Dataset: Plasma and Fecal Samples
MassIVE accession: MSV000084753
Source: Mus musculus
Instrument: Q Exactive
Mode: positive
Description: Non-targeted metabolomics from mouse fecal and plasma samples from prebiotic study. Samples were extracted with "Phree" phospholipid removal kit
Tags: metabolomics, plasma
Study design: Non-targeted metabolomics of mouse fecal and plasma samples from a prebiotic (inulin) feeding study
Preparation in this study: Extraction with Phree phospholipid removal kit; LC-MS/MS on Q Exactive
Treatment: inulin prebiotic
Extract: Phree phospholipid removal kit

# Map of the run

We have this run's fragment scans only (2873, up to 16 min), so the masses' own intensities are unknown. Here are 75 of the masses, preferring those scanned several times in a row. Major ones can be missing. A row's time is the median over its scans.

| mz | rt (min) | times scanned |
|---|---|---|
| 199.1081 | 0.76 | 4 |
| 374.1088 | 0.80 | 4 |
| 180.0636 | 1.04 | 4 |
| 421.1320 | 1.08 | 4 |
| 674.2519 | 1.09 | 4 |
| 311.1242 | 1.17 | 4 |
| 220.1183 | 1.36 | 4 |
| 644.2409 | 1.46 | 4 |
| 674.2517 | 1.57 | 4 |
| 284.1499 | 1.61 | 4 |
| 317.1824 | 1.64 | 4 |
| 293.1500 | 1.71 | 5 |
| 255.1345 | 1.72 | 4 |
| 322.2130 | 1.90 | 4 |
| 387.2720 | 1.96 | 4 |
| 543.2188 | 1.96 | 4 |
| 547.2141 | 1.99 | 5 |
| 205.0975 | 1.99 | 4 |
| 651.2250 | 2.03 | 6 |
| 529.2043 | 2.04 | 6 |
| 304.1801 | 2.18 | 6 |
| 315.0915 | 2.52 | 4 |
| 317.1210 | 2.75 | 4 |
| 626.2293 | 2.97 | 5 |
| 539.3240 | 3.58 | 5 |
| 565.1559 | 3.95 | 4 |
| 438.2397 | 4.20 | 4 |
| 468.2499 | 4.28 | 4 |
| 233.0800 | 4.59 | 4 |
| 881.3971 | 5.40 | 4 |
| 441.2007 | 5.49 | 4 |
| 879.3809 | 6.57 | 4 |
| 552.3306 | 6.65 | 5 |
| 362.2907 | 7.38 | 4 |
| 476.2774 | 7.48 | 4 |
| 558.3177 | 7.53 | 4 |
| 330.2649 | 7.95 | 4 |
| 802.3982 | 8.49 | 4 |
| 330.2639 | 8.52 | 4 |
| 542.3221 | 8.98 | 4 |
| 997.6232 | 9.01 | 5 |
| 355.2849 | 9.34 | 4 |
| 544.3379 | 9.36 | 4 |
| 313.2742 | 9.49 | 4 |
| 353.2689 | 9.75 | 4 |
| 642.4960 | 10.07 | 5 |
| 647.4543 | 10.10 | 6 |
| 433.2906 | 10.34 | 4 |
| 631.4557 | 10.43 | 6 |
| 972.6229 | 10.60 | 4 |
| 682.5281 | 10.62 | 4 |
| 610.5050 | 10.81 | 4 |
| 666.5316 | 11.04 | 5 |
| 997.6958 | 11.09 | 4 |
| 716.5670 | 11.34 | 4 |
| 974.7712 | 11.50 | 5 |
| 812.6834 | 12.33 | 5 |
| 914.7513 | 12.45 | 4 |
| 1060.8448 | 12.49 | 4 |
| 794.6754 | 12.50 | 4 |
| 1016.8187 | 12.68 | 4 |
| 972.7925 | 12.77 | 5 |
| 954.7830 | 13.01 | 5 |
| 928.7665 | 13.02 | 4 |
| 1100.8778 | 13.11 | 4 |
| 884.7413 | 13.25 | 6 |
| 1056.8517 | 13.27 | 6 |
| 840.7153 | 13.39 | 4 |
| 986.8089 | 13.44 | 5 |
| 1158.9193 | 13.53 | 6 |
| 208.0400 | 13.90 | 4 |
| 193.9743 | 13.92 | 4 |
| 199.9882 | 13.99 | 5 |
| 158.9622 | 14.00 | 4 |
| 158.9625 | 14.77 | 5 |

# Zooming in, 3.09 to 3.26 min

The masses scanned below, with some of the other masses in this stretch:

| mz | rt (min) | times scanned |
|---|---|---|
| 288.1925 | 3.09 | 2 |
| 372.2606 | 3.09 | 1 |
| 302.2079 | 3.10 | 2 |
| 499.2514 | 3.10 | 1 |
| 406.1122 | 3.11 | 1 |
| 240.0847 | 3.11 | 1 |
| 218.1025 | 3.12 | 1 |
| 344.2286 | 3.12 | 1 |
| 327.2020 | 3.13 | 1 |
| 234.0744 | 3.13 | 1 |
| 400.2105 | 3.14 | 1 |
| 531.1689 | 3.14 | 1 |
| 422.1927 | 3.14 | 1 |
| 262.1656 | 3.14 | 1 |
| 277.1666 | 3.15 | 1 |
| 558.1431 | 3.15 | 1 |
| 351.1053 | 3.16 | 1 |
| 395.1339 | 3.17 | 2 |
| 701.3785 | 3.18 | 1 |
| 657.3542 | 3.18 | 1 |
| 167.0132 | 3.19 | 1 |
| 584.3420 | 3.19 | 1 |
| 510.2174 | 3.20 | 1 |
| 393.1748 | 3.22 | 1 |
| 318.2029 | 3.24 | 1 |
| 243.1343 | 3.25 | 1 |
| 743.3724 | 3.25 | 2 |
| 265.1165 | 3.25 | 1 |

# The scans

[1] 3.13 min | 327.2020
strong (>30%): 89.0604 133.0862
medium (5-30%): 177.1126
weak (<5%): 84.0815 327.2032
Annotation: [M+H]+ of C14H30O8: heptaethylene glycol, OCCOCCOCCOCCOCCOCCOCCO. Confidence 0.97. Likely class: Organooxygen compounds.
Chance of each structure for C14H30O8 [M+H]+:
- heptaethylene glycol, OCCOCCOCCOCCOCCOCCOCCO 0.97
- none of these 0.03
Annotated peaks:
- 89.0604 C4H9O2+
- 133.0862 C6H13O3+
- 177.1126 C8H17O4+
- 327.2032 precursor

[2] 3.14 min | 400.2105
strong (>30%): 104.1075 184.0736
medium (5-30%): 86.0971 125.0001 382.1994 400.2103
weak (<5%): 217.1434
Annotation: Tentatively the lipid LPC 8:0;O (C16H34NO8P, [M+H]+). Confidence 0.62.
Annotated peaks:
- 86.0971 C5H12N+
- 104.1075 C5H14NO+
- 125.0001 C2H6O4P+
- 184.0736 C5H15NO4P+
- 217.1434 C11H21O4+
- 382.1994 C16H33NO7P+ (loss of H2O)
- 400.2103 precursor

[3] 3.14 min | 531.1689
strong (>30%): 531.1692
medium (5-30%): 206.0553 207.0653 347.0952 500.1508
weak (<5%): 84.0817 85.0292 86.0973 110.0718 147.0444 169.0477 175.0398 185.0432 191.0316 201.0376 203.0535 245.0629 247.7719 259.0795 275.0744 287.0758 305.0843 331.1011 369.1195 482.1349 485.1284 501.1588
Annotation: Losses from the precursor: CH2O to 501.1588, C2H6O to 485.1284, C12H20O10 to 207.0653. By mass alone: 86.0973 C5H12N+, 85.0292 C4H5O2+, 84.0817 C5H10N+. Formula: undetermined. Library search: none.

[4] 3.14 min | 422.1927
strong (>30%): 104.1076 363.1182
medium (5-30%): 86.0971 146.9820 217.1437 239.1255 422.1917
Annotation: Appears at about the same time as scan 2, and together they fit one molecule, C16H34NO8P, as [M+H]+ there and [M+Na]+ here. Tentatively the lipid LPC 8:0;O (C16H34NO8P, [M+Na]+). Confidence 0.82.
Annotated peaks:
- 86.0971 C5H12N+
- 104.1076 C5H14NO+
- 146.9820 C2H5NaO4P+
- 217.1437 C11H21O4+
- 239.1255 C11H20NaO4+
- 363.1182 C13H25NaO8P+ (loss of C3H9N)
- 422.1917 precursor

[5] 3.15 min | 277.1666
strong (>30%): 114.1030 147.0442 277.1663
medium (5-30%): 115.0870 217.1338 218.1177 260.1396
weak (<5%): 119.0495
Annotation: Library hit: Coumaroyl agmatine; C14H20N4O2; [M+H]+; C(CCCNC(=O)C=Cc1ccc(O)cc1)N=C(N)N.
Annotated peaks:
- 114.1030 C5H12N3+
- 115.0870 C5H11N2O+
- 119.0495 C8H7O+
- 147.0442 C9H7O2+ coumaroyl acylium
- 217.1338 C13H17N2O+ (loss of CH4N2O)
- 218.1177 C13H16NO2+ (loss of CH5N3)
- 260.1396 C14H18N3O2+ (loss of NH3)
- 277.1663 precursor

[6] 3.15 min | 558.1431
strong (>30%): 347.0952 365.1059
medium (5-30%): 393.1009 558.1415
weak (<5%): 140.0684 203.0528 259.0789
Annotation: Likely formula C21H29NO15 ([M+Na]+, ion C21H29NNaO15+). Confidence 0.97.
Chance of each structure for C21H29NO15 [M+Na]+:
- COc1ccc2c(c1)OC(OC1OC(COC3OC(CO)C(O)C(O)C3O)C(O)C(O)C1O)C(=O)N2O (in silico) 0.07
- COc1ccc2c(c1)OC(OC1OC(CO)C(OC3OC(CO)C(O)C(O)C3O)C(O)C1O)C(=O)N2O (in silico) 0.05
- none of these 0.88
Annotated peaks:
- 203.0528 C6H12NaO6+
- 259.0789 C9H16NaO7+
- 347.0952 C12H20NaO10+
- 365.1059 C12H22NaO11+
- 393.1009 C13H22NaO12+
- 558.1415 precursor

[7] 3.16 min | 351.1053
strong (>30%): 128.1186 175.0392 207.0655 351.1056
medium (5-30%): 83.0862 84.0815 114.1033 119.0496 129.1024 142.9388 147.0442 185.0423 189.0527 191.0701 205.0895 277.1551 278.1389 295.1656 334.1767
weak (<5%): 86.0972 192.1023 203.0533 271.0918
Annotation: Best ion formula, uncertain: C15H20NaO8+. Confidence 0.57.
Annotated peaks:
- 83.0862 C6H11+
- 119.0496 C8H7O+
- 147.0442 C9H7O2+
- 175.0392 C10H7O3+
- 185.0423 C6H10NaO5+
- 189.0527 C9H10NaO3+
- 191.0701 C11H11O3+
- 203.0533 C6H12NaO6+
- 207.0655 C11H11O4+
- 351.1056 precursor

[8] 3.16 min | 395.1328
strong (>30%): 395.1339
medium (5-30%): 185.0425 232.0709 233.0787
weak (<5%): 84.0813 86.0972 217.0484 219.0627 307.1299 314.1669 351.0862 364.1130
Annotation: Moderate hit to Syringin, OC1C(O)C(CO)OC(Oc2c(OC)cc(C=CCO)cc2OC)C1O; C17H24O9 as [M+Na]+. The formula is firmer than the structure.
Annotated peaks:
- 185.0425 C6H10NaO5+
- 217.0484 C10H10NaO4+
- 232.0709 C11H13NaO4+•
- 233.0787 C11H14NaO4+
- 364.1130 C16H21NaO8+•
- 395.1339 precursor

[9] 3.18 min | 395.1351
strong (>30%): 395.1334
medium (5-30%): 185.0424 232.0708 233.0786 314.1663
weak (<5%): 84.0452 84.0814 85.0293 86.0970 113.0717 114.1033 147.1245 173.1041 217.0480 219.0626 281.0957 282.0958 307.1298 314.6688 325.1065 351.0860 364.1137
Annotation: By mass alone: 147.1245 C5H15N4O+, 86.0970 C5H12N+, 85.0293 C4H5O2+, 84.0814 C5H10N+. Formula: undetermined. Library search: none.

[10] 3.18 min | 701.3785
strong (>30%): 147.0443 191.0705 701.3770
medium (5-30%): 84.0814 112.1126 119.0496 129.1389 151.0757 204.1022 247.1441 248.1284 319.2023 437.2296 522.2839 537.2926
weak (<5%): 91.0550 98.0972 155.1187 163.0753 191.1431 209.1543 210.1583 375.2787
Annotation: By mass alone: 155.1187 C8H15N2O+, 129.1389 C7H17N2+, 112.1126 C7H14N+, 84.0814 C5H10N+. Formula: undetermined. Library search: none.

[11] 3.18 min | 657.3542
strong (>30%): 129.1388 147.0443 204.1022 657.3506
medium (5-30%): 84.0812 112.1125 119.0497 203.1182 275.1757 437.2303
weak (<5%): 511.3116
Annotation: Best ion formula, uncertain: C34H49N4O9+. Confidence 0.74.
Chance of each structure for C34H48N4O9 [M+H]+:
- O=C1CC(c2ccc(O)cc2)NCCCNCCCCN(C(=O)C=Cc2ccc(OC3OC(CO)C(O)C(O)C3O)cc2)CCCN1 (in silico) 0.11
- O=C1CC(c2ccc(OC3OC(CO)C(O)C(O)C3O)cc2)NCCCNCCCCN(C(=O)C=Cc2ccc(O)cc2)CCCN1 (in silico) 0.03
- none of these 0.86
Annotated peaks:
- 84.0812 C5H10N+
- 112.1125 C7H14N+
- 119.0497 C8H7O+
- 129.1388 C7H17N2+
- 147.0443 C9H7O2+
- 203.1182 C12H15N2O+
- 204.1022 C12H14NO2+
- 275.1757 C16H23N2O2+
- 437.2303 C22H33N2O7+
- 657.3506 precursor

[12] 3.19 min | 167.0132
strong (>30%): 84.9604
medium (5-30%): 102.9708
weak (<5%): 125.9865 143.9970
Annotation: Reads as inorganic or metal-containing ion. Confidence 0.80.

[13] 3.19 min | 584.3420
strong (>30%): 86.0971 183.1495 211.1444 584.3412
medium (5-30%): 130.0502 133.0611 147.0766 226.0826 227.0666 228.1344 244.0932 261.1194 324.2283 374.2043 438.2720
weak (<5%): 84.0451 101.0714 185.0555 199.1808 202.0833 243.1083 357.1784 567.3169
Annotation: Likely formula C26H45N7O8 ([M+H]+, ion C26H46N7O8+). Confidence 0.92. Likely class: Polypeptides.
Annotated peaks:
- 84.0451 C4H6NO+
- 86.0971 C5H12N+
- 130.0502 C5H8NO3+
- 133.0611 C4H9N2O3+
- 147.0766 C5H11N2O3+
- 183.1495 C10H19N2O+
- 185.0555 C7H9N2O4+
- 211.1444 C11H19N2O2+
- 226.0826 C9H12N3O4+
- 227.0666 C9H11N2O5+
- 228.1344 C10H18N3O3+
- 244.0932 C9H14N3O5+
- 261.1194 C9H17N4O5+
- 324.2283 C17H30N3O3+
- 374.2043 C15H28N5O6+
- 438.2720 C21H36N5O5+
- 584.3412 precursor

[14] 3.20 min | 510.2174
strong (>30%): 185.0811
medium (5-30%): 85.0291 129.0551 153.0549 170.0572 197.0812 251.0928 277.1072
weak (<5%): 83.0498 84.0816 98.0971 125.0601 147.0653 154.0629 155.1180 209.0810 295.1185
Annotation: [M+NH4]+ of C21H32O13; a weak lead is COc1cc(OC2OC(CO)C(O)C(O)C2OC2OC(C)C(O)C(O)C2O)cc(OC)c1OC or something close to it. Confidence 0.52.
Annotated peaks:
- 83.0498 C5H7O+
- 85.0291 C4H5O2+
- 125.0601 C7H9O2+
- 129.0551 C6H9O3+
- 147.0653 C6H11O4+
- 153.0549 C8H9O3+
- 185.0811 C9H13O4+
- 197.0812 C10H13O4+
- 209.0810 C11H13O4+
- 251.0928 C13H15O5+
- 277.1072 C15H17O5+

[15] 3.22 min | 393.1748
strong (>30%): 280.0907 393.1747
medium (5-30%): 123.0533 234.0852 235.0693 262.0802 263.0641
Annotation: Likely formula C16H26N4O6 ([M+Na]+, ion C16H26N4NaO6+). Confidence 0.98.
Chance of each structure for C16H26N4O6 [M+Na]+:
- CCC(C)C(NC(=O)C(CCC(N)=O)NC(=O)C1CCC(=O)N1)C(=O)O (in silico) 0.07
- CC(C)CC(NC(=O)C(CCC(N)=O)NC(=O)C1CCC(=O)N1)C(=O)O (in silico) 0.03
- none of these 0.90
Annotated peaks:
- 123.0533 C4H8N2NaO+
- 234.0852 C9H13N3NaO3+
- 235.0693 C9H12N2NaO4+
- 262.0802 C10H13N3NaO4+
- 263.0641 C10H12N2NaO5+
- 280.0907 C10H15N3NaO5+
- 393.1747 precursor

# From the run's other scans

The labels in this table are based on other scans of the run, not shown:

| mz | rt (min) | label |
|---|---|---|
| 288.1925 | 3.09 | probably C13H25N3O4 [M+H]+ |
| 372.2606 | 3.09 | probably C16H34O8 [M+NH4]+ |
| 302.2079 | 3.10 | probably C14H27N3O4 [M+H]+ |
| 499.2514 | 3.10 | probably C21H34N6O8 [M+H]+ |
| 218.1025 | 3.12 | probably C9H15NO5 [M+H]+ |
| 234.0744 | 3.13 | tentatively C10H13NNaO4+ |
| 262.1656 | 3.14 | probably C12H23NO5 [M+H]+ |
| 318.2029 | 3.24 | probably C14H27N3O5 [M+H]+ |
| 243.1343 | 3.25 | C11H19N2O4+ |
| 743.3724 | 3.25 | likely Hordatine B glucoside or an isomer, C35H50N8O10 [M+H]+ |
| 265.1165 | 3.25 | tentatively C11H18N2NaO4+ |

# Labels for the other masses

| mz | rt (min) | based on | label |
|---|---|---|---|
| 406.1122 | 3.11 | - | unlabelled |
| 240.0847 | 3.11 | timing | probably [M+Na]+ of the molecule that gives 218.1025 (C9H15NO5) |
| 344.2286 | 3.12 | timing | probably [M+NH4]+ of the molecule that gives 327.2020 (heptaethylene glycol), usually a lab contaminant |
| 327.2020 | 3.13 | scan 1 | heptaethylene glycol, C14H30O8 [M+H]+, usually a lab contaminant |
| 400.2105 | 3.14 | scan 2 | tentatively LPC 8:0;O, C16H34NO8P [M+H]+ |
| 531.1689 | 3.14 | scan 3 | unlabelled |
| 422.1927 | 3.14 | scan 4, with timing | probably [M+Na]+ of the molecule that gives 400.2105 (tentatively LPC 8:0;O) |
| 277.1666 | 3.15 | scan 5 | putatively Coumaroyl agmatine, C14H20N4O2 [M+H]+ |
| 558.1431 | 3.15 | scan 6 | probably C21H29NO15 [M+Na]+ |
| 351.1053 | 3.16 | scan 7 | tentatively C15H20NaO8+ |
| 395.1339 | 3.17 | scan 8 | tentatively Syringin or an isomer, C17H24O9 [M+Na]+ |
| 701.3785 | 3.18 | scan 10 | unlabelled |
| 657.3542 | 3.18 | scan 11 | tentatively C34H49N4O9+ |
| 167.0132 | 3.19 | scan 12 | probably an inorganic or metal-containing ion |
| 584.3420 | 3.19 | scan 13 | probably C26H45N7O8 [M+H]+ |
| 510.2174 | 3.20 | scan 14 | tentatively COc1cc(OC2OC(CO)C(O)C(O)C2OC2OC(C)C(O)C(O)C2O)cc(OC)c1OC or an isomer, C21H32O13 [M+NH4]+ |
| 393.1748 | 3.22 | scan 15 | probably C16H26N4O6 [M+Na]+ |

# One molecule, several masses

- At 3.12 min, 2 masses probably come from one molecule, C9H15NO5: 218.1025 [M+H]+ and 240.0847 [M+Na]+.
- At 3.13 min, 2 masses probably come from one molecule, heptaethylene glycol (C14H30O8), usually a lab contaminant: 327.2020 [M+H]+ and 344.2286 [M+NH4]+.
- At 3.14 min, 2 masses probably come from one molecule, tentatively LPC 8:0;O (C16H34NO8P): 400.2105 [M+H]+ and 422.1927 [M+Na]+.